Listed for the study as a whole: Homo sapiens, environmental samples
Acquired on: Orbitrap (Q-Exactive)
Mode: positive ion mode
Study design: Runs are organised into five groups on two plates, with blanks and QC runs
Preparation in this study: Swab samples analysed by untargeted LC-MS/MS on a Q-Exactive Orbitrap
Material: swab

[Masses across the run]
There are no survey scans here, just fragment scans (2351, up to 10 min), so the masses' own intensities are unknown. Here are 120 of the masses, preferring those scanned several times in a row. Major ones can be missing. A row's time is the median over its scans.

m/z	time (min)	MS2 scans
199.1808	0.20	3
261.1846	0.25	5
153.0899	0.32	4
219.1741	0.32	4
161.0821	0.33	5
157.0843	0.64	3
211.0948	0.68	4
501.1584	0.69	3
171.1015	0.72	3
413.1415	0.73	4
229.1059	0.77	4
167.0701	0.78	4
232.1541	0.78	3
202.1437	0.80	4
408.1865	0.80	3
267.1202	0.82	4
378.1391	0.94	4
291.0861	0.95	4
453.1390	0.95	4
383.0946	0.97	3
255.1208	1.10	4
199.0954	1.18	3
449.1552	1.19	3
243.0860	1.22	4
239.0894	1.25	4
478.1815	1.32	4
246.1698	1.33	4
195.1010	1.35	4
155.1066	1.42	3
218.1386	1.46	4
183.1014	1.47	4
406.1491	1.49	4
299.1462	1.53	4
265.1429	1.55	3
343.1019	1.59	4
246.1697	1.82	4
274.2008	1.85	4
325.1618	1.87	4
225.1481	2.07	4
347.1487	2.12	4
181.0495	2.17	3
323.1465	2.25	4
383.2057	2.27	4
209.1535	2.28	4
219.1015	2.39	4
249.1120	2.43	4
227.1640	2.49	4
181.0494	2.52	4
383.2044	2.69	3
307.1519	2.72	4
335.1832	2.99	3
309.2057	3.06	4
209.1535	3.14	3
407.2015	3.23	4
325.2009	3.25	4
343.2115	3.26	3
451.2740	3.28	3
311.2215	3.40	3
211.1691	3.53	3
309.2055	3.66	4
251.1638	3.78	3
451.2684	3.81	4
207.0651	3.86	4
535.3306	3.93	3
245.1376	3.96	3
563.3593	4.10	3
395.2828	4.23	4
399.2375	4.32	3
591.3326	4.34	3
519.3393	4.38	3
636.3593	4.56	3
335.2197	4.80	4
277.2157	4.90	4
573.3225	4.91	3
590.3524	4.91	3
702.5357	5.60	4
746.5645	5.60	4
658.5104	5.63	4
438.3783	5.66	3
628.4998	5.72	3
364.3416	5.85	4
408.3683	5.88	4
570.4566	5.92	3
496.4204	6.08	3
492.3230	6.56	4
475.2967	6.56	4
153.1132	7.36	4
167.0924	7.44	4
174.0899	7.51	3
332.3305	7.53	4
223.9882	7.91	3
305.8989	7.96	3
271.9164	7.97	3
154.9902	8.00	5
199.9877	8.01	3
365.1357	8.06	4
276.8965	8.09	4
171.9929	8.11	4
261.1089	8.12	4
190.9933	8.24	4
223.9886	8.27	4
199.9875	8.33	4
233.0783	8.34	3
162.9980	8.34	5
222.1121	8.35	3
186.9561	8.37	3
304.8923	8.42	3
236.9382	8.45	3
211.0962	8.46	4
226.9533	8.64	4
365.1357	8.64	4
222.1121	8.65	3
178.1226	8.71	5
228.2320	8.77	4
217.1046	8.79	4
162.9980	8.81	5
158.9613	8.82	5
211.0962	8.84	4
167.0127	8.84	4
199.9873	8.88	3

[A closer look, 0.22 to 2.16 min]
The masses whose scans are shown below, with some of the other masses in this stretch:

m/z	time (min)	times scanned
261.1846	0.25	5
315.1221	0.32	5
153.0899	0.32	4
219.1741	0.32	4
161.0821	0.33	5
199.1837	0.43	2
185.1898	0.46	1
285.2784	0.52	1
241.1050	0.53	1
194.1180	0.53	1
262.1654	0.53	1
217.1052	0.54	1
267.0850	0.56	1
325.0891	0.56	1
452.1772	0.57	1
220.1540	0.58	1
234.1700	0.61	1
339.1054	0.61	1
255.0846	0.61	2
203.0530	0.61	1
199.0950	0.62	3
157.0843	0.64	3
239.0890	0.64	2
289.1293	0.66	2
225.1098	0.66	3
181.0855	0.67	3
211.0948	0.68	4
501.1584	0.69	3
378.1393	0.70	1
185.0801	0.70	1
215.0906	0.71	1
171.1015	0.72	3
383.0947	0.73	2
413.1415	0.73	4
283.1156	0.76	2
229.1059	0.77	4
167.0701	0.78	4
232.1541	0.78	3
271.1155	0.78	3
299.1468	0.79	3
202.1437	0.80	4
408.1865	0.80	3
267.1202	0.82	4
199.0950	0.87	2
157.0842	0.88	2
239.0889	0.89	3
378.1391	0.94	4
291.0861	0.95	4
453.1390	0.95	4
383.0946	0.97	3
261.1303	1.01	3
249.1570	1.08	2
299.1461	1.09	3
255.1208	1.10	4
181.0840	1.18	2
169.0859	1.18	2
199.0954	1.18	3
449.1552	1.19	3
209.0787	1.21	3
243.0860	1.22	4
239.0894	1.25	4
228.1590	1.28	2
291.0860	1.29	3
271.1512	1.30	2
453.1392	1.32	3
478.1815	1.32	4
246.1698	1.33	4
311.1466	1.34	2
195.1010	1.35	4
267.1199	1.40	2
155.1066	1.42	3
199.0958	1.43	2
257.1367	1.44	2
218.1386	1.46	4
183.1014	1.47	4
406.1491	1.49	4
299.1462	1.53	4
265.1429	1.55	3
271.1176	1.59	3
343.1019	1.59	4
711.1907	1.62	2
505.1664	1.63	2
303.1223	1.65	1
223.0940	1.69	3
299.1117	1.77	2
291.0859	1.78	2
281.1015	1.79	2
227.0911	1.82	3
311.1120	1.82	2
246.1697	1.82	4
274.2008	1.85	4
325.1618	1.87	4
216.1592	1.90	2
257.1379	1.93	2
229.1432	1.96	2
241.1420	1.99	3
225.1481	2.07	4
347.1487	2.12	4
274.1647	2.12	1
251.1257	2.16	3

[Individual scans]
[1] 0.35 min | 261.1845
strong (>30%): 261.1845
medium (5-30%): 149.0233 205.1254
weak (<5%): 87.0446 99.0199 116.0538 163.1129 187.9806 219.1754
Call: Tentative composition C17H25O2+. A better scan would help confirm this.

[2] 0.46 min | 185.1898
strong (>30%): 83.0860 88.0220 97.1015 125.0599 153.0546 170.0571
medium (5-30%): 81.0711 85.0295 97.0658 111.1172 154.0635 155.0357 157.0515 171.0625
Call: Likely formula C12H24O ([M+H]+, ion C12H25O+). Much of the strong signal is not assigned to this ion.

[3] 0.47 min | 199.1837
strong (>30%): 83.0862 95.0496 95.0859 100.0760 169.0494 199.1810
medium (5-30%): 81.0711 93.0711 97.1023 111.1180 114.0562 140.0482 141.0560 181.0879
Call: No annotation.

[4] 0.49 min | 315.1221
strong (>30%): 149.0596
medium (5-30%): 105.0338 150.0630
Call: Likely Diethylene glycol dibenzoate, O=C(OCCOCCOC(=O)c1ccccc1)c1ccccc1 or a close isomer (C18H18O5, [M+H]+).
Assigned peaks:
  m/z 149.0596 C9H9O2+
  m/z 105.0338 C7H5O+
Candidates for C18H18O5 [M+H]+, with the chance of each:
  42% Diethylene glycol dibenzoate, O=C(OCCOCCOC(=O)c1ccccc1)c1ccccc1
  58% none of these

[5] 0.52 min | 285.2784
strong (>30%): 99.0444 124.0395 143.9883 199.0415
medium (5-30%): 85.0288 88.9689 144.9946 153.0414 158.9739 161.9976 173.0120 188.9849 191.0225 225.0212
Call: Fragments with one fitting formula: 85.0288 C4H5O2+.

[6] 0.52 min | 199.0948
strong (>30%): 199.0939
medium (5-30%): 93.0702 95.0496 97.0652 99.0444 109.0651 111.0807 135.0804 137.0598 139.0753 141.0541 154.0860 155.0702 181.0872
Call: Fragments with one fitting formula: 111.0807 C7H11O+, 109.0651 C7H9O+.

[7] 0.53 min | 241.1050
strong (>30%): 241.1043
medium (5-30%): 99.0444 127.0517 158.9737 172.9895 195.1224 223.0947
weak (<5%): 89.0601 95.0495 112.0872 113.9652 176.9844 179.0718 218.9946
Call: Losses from the precursor: H2O to 223.0947. Fragments with one fitting formula: 99.0444 C5H7O2+, 89.0601 C4H9O2+. Often a marker: 89.0601 (polyethylene glycol unit); isomers are possible.

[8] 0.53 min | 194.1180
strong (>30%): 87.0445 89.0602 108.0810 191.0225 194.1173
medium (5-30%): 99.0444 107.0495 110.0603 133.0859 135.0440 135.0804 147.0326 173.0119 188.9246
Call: Composition C11H16NO2+; not identified further. A better scan would help confirm this.
Assigned peaks:
  m/z 194.1173 C11H16NO2+ (precursor)
  m/z 135.0440 C8H7O2+
  m/z 110.0603 C6H8NO+
  m/z 108.0810 C7H10N+
  m/z 107.0495 C7H7O+
  m/z 99.0444 C5H7O2+
  m/z 87.0445 C4H7O2+

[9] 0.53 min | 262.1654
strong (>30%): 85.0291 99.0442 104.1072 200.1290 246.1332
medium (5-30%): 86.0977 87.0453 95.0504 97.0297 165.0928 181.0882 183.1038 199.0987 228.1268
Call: Tentative composition C12H24NO5+.

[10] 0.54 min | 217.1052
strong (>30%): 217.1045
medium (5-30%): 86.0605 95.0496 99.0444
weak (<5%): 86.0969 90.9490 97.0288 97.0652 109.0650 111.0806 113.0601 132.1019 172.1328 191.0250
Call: Tentative composition C9H14N4NaO+. A better scan would help confirm this.

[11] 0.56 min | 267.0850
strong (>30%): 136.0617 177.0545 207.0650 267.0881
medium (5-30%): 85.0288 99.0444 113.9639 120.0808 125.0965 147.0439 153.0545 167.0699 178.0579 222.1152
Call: Losses from the precursor: C2H4O2 to 207.0650. Fragments with one fitting formula: 120.0808 C8H10N+, 99.0444 C5H7O2+, 85.0288 C4H5O2+. Often a marker: 120.0808 (phenylalanine immonium); isomers are possible.

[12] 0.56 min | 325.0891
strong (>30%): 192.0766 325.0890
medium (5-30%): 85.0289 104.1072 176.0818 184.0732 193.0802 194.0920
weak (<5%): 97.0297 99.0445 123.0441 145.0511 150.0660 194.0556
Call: Tentative composition C13H18NaO8+.
Assigned peaks:
  m/z 325.0890 C13H18NaO8+ (precursor)
  m/z 123.0441 C7H7O2+
  m/z 99.0445 C5H7O2+
  m/z 85.0289 C4H5O2+

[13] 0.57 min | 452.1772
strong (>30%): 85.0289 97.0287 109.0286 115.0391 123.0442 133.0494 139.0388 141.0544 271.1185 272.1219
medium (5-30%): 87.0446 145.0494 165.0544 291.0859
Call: [M+NH4]+ of C18H26O12; a weak lead is COc1cc(OC2OC(COC3OCC(O)(CO)C3O)C(O)C(O)C2O)ccc1O or something close to it.
Assigned peaks:
  m/z 291.0859 C15H15O6+
  m/z 271.1185 C13H19O6+
  m/z 165.0544 C9H9O3+
  m/z 145.0494 C6H9O4+
  m/z 141.0544 C7H9O3+
  m/z 139.0388 C7H7O3+
  m/z 133.0494 C5H9O4+
  m/z 123.0442 C7H7O2+
  m/z 115.0391 C5H7O3+
  m/z 109.0286 C6H5O2+
  m/z 97.0287 C5H5O2+
  m/z 87.0446 C4H7O2+
  m/z 85.0289 C4H5O2+

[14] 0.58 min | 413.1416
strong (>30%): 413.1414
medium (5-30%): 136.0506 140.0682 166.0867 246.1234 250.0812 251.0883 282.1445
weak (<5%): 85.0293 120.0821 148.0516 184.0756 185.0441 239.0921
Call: Losses from the precursor: C6H10O5 to 251.0883. Fragments with one fitting formula: 85.0293 C4H5O2+.

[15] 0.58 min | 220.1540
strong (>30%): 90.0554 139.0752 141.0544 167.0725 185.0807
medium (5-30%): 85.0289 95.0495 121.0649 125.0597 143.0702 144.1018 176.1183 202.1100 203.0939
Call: Tentative composition C10H22NO4+. A better scan would help confirm this.

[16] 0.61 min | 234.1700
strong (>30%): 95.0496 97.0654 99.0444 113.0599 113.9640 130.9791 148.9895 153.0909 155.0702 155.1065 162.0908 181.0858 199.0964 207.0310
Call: Likely formula C11H20O4 ([M+NH4]+, ion C11H24NO4+). Much of the strong signal is not assigned to this ion.

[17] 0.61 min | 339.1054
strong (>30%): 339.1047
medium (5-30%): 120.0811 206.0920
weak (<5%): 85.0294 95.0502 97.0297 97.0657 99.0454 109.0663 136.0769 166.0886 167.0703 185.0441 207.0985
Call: Fragments with one fitting formula: 120.0811 C8H10N+. Often a marker: 120.0811 (phenylalanine immonium); isomers are possible.

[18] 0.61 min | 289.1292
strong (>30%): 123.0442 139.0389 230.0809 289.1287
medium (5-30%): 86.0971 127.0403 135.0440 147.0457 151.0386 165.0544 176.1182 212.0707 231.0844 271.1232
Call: Likely formula C14H16N4O3 ([M+H]+, ion C14H17N4O3+).
Assigned peaks:
  m/z 289.1287 C14H17N4O3+ (precursor)
  m/z 230.0809 C13H12NO3+
  m/z 212.0707 C13H10NO2+
  m/z 176.1182 C10H14N3+
  m/z 165.0544 C9H9O3+
  m/z 151.0386 C8H7O3+
  m/z 139.0389 C7H7O3+
  m/z 135.0440 C8H7O2+
  m/z 123.0442 C7H7O2+
  m/z 86.0971 C5H12N+

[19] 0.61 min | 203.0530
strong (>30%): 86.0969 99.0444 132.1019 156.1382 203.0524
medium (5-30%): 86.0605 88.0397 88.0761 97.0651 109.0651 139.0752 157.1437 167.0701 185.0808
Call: Tentative composition C7H8N4NaO2+. This ion alone may not settle the call. Much of the strong signal is not assigned to this ion.

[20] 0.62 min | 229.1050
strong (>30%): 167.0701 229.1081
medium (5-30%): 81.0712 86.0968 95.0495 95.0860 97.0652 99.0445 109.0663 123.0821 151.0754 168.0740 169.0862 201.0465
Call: Fragments with one fitting formula: 86.0968 C5H12N+.

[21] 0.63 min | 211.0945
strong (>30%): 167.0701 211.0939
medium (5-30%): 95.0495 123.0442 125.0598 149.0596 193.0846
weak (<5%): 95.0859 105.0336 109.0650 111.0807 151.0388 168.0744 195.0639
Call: Tentative composition C9H16NaO4+. A better scan would help confirm this.

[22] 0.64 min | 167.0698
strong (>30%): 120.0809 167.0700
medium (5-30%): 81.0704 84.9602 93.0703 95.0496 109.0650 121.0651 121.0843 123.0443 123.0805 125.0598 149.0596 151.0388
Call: Fragments with one fitting formula: 125.0598 C7H9O2+, 123.0443 C7H7O2+, 121.0651 C8H9O+, 109.0650 C7H9O+, 95.0496 C6H7O+, 93.0703 C7H9+, 81.0704 C6H9+.

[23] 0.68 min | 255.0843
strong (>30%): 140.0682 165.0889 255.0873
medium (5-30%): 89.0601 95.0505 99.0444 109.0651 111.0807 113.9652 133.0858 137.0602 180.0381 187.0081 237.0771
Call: Fragments with one fitting formula: 111.0807 C7H11O+, 109.0651 C7H9O+, 99.0444 C5H7O2+, 89.0601 C4H9O2+. Often a marker: 89.0601 (polyethylene glycol unit); isomers are possible.

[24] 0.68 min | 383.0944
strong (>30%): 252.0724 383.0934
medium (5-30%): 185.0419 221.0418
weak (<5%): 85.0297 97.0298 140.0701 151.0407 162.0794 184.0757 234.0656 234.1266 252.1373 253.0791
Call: Tentative composition C15H20NaO10+.

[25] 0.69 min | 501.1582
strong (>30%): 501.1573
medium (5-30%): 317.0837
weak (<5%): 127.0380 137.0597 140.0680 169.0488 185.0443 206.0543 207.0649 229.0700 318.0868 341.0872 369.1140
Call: [M+Na]+ of C20H30O13; a weak lead is COc1cc(OC)c(OC2OC(COC3OCC(O)(CO)C3O)C(O)C(O)C2O)c(OC)c1 or something close to it. Likely class: Organooxygen compounds.
Assigned peaks:
  m/z 501.1573 C20H30NaO13+ (precursor)
  m/z 369.1140 C15H22NaO9+
  m/z 317.0837 C11H18NaO9+
  m/z 207.0649 C11H11O4+
  m/z 206.0543 C9H11NaO4+•
  m/z 137.0597 C8H9O2+

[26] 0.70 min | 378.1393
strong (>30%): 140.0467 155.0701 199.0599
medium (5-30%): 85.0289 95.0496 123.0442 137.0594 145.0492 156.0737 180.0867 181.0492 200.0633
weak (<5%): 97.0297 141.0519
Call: Glucosyringic acid, COc1cc(C(=O)O)cc(OC)c1OC1OC(CO)C(O)C(O)C1O or a close isomer (C15H20O10, [M+NH4]+). Likely class: Tannins.
Assigned peaks:
  m/z 199.0599 C9H11O5+
  m/z 181.0492 C9H9O4+
  m/z 180.0867 C6H14NO5+
  m/z 155.0701 C8H11O3+
  m/z 145.0492 C6H9O4+
  m/z 140.0467 C7H8O3+•
  m/z 137.0594 C8H9O2+
  m/z 123.0442 C7H7O2+
  m/z 95.0496 C6H7O+
  m/z 85.0289 C4H5O2+
Candidates for C15H20O10 [M+NH4]+, with the chance of each:
  40% Glucosyringic acid, COc1cc(C(=O)O)cc(OC)c1OC1OC(CO)C(O)C(O)C1O
  12% Benzoic acid + 1O, 2MeO, O-Hex, COc1cc(C(=O)OC2OC(CO)C(O)C(O)C2O)cc(OC)c1O
  48% none of these

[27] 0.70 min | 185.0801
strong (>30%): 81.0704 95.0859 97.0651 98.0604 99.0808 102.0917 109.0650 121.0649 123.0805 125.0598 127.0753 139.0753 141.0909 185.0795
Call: Likely formula C9H12O4 ([M+H]+, ion C9H13O4+).
Assigned peaks:
  m/z 185.0795 C9H13O4+ (precursor)
  m/z 141.0909 C8H13O2+
  m/z 139.0753 C8H11O2+
  m/z 127.0753 C7H11O2+
  m/z 125.0598 C7H9O2+
  m/z 121.0649 C8H9O+
  m/z 109.0650 C7H9O+
  m/z 99.0808 C6H11O+
  m/z 97.0651 C6H9O+
  m/z 95.0859 C7H11+
  m/z 81.0704 C6H9+
Candidates for C9H12O4 [M+H]+, with the chance of each:
  16% Vanylglycol, COc1cc(C(O)CO)ccc1O
  84% none of these

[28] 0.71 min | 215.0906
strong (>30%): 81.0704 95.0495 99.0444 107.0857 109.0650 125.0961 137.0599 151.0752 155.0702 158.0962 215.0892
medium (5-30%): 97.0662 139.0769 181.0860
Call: Losses from the precursor: C2H4O2 to 155.0702, CH2O2 + H2O to 151.0752. Fragments with one fitting formula: 109.0650 C7H9O+, 107.0857 C8H11+, 99.0444 C5H7O2+, 95.0495 C6H7O+, 81.0704 C6H9+.

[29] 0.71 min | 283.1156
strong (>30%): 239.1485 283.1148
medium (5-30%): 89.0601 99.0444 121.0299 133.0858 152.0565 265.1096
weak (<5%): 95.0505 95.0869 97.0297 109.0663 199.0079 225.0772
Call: Fragments with one fitting formula: 99.0444 C5H7O2+, 89.0601 C4H9O2+. Often a marker: 89.0601 (polyethylene glycol unit); isomers are possible.

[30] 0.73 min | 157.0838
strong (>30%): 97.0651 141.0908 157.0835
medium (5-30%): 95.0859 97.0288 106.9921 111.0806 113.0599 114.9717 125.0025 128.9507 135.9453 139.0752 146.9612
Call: Tentative composition C6H14NaO3+. This spectrum alone may not be enough to confirm it.

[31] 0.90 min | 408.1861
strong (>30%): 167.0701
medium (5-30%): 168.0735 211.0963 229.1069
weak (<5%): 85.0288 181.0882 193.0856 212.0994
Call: [M+NH4]+ of C17H26O10; a weak lead is COc1cc(CC(O)CO)cc(OC)c1OC1OC(CO)C(O)C(O)C1O or something close to it.
Assigned peaks:
  m/z 229.1069 C11H17O5+
  m/z 211.0963 C11H15O4+
  m/z 193.0856 C11H13O3+
  m/z 167.0701 C9H11O3+

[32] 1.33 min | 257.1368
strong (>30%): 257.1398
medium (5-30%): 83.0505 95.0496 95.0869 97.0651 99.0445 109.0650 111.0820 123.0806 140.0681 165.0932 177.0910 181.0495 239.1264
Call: Tentative composition C13H21O5+. This ion alone may not settle the call.

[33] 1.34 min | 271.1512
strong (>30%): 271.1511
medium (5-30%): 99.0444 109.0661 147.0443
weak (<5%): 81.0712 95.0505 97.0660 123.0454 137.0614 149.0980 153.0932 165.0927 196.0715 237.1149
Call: Unknown.

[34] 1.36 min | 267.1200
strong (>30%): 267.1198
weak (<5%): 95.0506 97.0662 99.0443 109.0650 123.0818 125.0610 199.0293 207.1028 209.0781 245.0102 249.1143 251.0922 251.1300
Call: Tentative composition C12H20NaO5+. A better scan would help confirm this.

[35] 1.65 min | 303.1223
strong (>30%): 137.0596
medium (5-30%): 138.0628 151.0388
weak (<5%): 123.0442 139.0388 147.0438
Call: Level 3: related to the [M+H]+ ion of 5-[6-(3-hydroxy-4-methoxyphenyl)-1,3,3a,4,6,6a-hexahydrofuro[3,4-c]furan-3-yl]-2-methoxyphenol, COc1ccc(C2OCC3C(c4ccc(OC)c(O)c4)OCC23)cc1O, with -C3H4O (-56.0262 Da). So [M+H]+ of C17H18O5.
Assigned peaks:
  m/z 151.0388 C8H7O3+
  m/z 147.0438 C9H7O2+
  m/z 139.0388 C7H7O3+
  m/z 137.0596 C8H9O2+

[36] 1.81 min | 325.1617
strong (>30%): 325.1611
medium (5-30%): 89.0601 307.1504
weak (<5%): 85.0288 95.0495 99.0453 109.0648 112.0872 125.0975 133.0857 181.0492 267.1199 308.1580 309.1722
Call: Likely formula C15H26O6 ([M+Na]+, ion C15H26NaO6+).
Assigned peaks:
  m/z 325.1611 C15H26NaO6+ (precursor)
  m/z 307.1504 C15H24NaO5+
  m/z 267.1199 C12H20NaO5+
  m/z 133.0857 C6H13O3+
  m/z 109.0648 C7H9O+
  m/z 95.0495 C6H7O+
  m/z 89.0601 C4H9O2+
  m/z 85.0288 C4H5O2+

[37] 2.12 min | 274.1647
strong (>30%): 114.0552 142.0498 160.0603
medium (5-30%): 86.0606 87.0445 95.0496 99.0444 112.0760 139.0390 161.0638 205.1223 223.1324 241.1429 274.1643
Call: Likely formula C13H23NO5 ([M+H]+, ion C13H24NO5+). Likely class: Carboxylic acids and derivatives.
Assigned peaks:
  m/z 274.1643 C13H24NO5+ (precursor)
  m/z 160.0603 C6H10NO4+
  m/z 142.0498 C6H8NO3+
  m/z 139.0390 C7H7O3+
  m/z 114.0552 C5H8NO2+
  m/z 112.0760 C6H10NO+
  m/z 99.0444 C5H7O2+
  m/z 95.0496 C6H7O+
  m/z 87.0445 C4H7O2+
  m/z 86.0606 C4H8NO+
Candidates for C13H23NO5 [M+H]+, with the chance of each:
  21% CCCCCC(=O)CC(NCCCC(=O)O)C(=O)O (in silico)
  79% none of these

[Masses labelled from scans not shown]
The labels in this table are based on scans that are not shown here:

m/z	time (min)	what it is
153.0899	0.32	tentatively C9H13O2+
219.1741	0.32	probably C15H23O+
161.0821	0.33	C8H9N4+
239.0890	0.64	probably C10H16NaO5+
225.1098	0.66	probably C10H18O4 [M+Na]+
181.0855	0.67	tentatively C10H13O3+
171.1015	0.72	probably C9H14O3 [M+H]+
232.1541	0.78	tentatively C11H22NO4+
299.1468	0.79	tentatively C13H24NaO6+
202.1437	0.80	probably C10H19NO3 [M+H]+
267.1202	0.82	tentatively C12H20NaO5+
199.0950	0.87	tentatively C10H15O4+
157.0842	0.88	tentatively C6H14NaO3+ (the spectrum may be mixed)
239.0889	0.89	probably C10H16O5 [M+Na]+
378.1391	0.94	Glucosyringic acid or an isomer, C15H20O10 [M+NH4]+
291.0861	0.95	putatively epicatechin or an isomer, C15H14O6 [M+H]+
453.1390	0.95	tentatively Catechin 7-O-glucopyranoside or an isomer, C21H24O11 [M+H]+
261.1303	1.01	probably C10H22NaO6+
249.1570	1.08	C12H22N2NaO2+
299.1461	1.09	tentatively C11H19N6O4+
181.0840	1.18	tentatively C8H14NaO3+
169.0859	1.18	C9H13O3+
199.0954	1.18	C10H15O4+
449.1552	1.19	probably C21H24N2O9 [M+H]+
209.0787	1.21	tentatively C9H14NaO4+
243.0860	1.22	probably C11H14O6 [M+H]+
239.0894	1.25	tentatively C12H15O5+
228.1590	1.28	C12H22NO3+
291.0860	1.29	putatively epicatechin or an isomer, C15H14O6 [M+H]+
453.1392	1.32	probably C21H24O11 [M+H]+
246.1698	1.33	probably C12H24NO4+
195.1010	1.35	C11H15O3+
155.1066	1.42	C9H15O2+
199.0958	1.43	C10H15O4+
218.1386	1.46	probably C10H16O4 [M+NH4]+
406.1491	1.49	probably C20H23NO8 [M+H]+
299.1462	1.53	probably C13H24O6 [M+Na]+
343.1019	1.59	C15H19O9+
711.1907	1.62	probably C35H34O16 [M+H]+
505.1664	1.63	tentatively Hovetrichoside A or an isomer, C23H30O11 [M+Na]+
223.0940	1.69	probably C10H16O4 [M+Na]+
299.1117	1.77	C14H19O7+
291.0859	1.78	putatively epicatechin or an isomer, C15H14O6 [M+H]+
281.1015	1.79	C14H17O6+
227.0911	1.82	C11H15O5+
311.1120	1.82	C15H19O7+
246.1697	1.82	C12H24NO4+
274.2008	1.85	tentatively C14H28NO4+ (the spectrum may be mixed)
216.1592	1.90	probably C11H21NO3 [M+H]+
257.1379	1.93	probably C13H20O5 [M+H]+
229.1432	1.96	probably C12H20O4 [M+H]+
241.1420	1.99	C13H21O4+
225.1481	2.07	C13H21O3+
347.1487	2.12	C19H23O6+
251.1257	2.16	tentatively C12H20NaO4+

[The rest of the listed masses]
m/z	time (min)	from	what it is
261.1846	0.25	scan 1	tentatively C17H25O2+
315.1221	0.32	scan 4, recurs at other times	likely Diethylene glycol dibenzoate or an isomer, C18H18O5 [M+H]+, usually a lab contaminant (perhaps background, or a peak's tail)
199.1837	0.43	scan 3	unassigned
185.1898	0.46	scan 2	probably C12H24O [M+H]+ (the spectrum may be mixed)
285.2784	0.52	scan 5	unassigned
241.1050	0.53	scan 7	unassigned
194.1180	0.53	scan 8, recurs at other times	probably C11H16NO2+ (perhaps background, or a peak's tail)
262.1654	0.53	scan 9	tentatively C12H24NO5+
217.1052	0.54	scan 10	tentatively C9H14N4NaO+
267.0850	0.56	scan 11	unassigned
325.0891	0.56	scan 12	tentatively C13H18NaO8+
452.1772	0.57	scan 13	tentatively COc1cc(OC2OC(COC3OCC(O)(CO)C3O)C(O)C(O)C2O)ccc1O or an isomer, C18H26O12 [M+NH4]+
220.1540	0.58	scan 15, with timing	probably [M+NH4]+ of the molecule that gives 225.1098 (C10H18O4)
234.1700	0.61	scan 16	probably C11H20O4 [M+NH4]+ (the spectrum may be mixed)
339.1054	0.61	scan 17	unassigned
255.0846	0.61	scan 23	unassigned
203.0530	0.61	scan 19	tentatively C7H8N4NaO2+ (the spectrum may be mixed)
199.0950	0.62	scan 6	unassigned
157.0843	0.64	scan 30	tentatively C6H14NaO3+
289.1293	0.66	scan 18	probably C14H16N4O3 [M+H]+
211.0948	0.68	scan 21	tentatively C9H16NaO4+
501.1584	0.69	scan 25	tentatively COc1cc(OC)c(OC2OC(COC3OCC(O)(CO)C3O)C(O)C(O)C2O)c(OC)c1 or an isomer, C20H30O13 [M+Na]+
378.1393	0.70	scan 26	Glucosyringic acid or an isomer, C15H20O10 [M+NH4]+
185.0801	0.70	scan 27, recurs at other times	probably C9H12O4 [M+H]+ (perhaps background, or a peak's tail)
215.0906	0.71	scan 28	unassigned
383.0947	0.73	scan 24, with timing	probably [M+Na]+ of the molecule that gives 378.1393 (Glucosyringic acid or an isomer)
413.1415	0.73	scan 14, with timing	probably [M+Na]+ of the molecule that gives 408.1865 (tentatively COc1cc(CC(O)CO)cc(OC)c1OC1OC(CO)C(O)C(O)C1O or an isomer)
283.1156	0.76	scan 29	unassigned
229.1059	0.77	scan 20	unassigned
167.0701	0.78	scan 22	unassigned
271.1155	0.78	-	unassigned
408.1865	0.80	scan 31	tentatively COc1cc(CC(O)CO)cc(OC)c1OC1OC(CO)C(O)C(O)C1O or an isomer, C17H26O10 [M+NH4]+
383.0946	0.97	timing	probably [M+Na]+ of the molecule that gives 378.1391 (Glucosyringic acid or an isomer)
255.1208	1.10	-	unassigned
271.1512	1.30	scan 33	unassigned
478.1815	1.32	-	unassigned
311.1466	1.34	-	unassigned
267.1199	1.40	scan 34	tentatively C12H20NaO5+
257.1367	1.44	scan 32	tentatively C13H21O5+
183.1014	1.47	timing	probably [M+H-H2O]+ of the molecule that gives 218.1386 (C10H16O4)
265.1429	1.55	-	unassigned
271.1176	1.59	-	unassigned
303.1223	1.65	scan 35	probably C17H18O5 [M+H]+
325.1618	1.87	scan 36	probably C15H26O6 [M+Na]+
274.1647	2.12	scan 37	probably C13H23NO5 [M+H]+

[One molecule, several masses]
- At 0.66 min, 2 masses probably come from one molecule, C10H18O4: 225.1098 [M+Na]+ and 220.1540 [M+NH4]+.
- At 0.70 min, 2 masses probably come from one molecule, Glucosyringic acid or an isomer (C15H20O10): 378.1393 [M+NH4]+ and 383.0947 [M+Na]+.
- At 0.80 min, 2 masses probably come from one molecule, tentatively COc1cc(CC(O)CO)cc(OC)c1OC1OC(CO)C(O)C(O)C1O or an isomer (C17H26O10): 408.1865 [M+NH4]+ and 413.1415 [M+Na]+.
- At 0.94 min, 2 masses probably come from one molecule, Glucosyringic acid or an isomer (C15H20O10): 378.1391 [M+NH4]+ and 383.0946 [M+Na]+.
- At 1.46 min, 2 masses probably come from one molecule, C10H16O4: 218.1386 [M+NH4]+ and 183.1014 [M+H-H2O]+.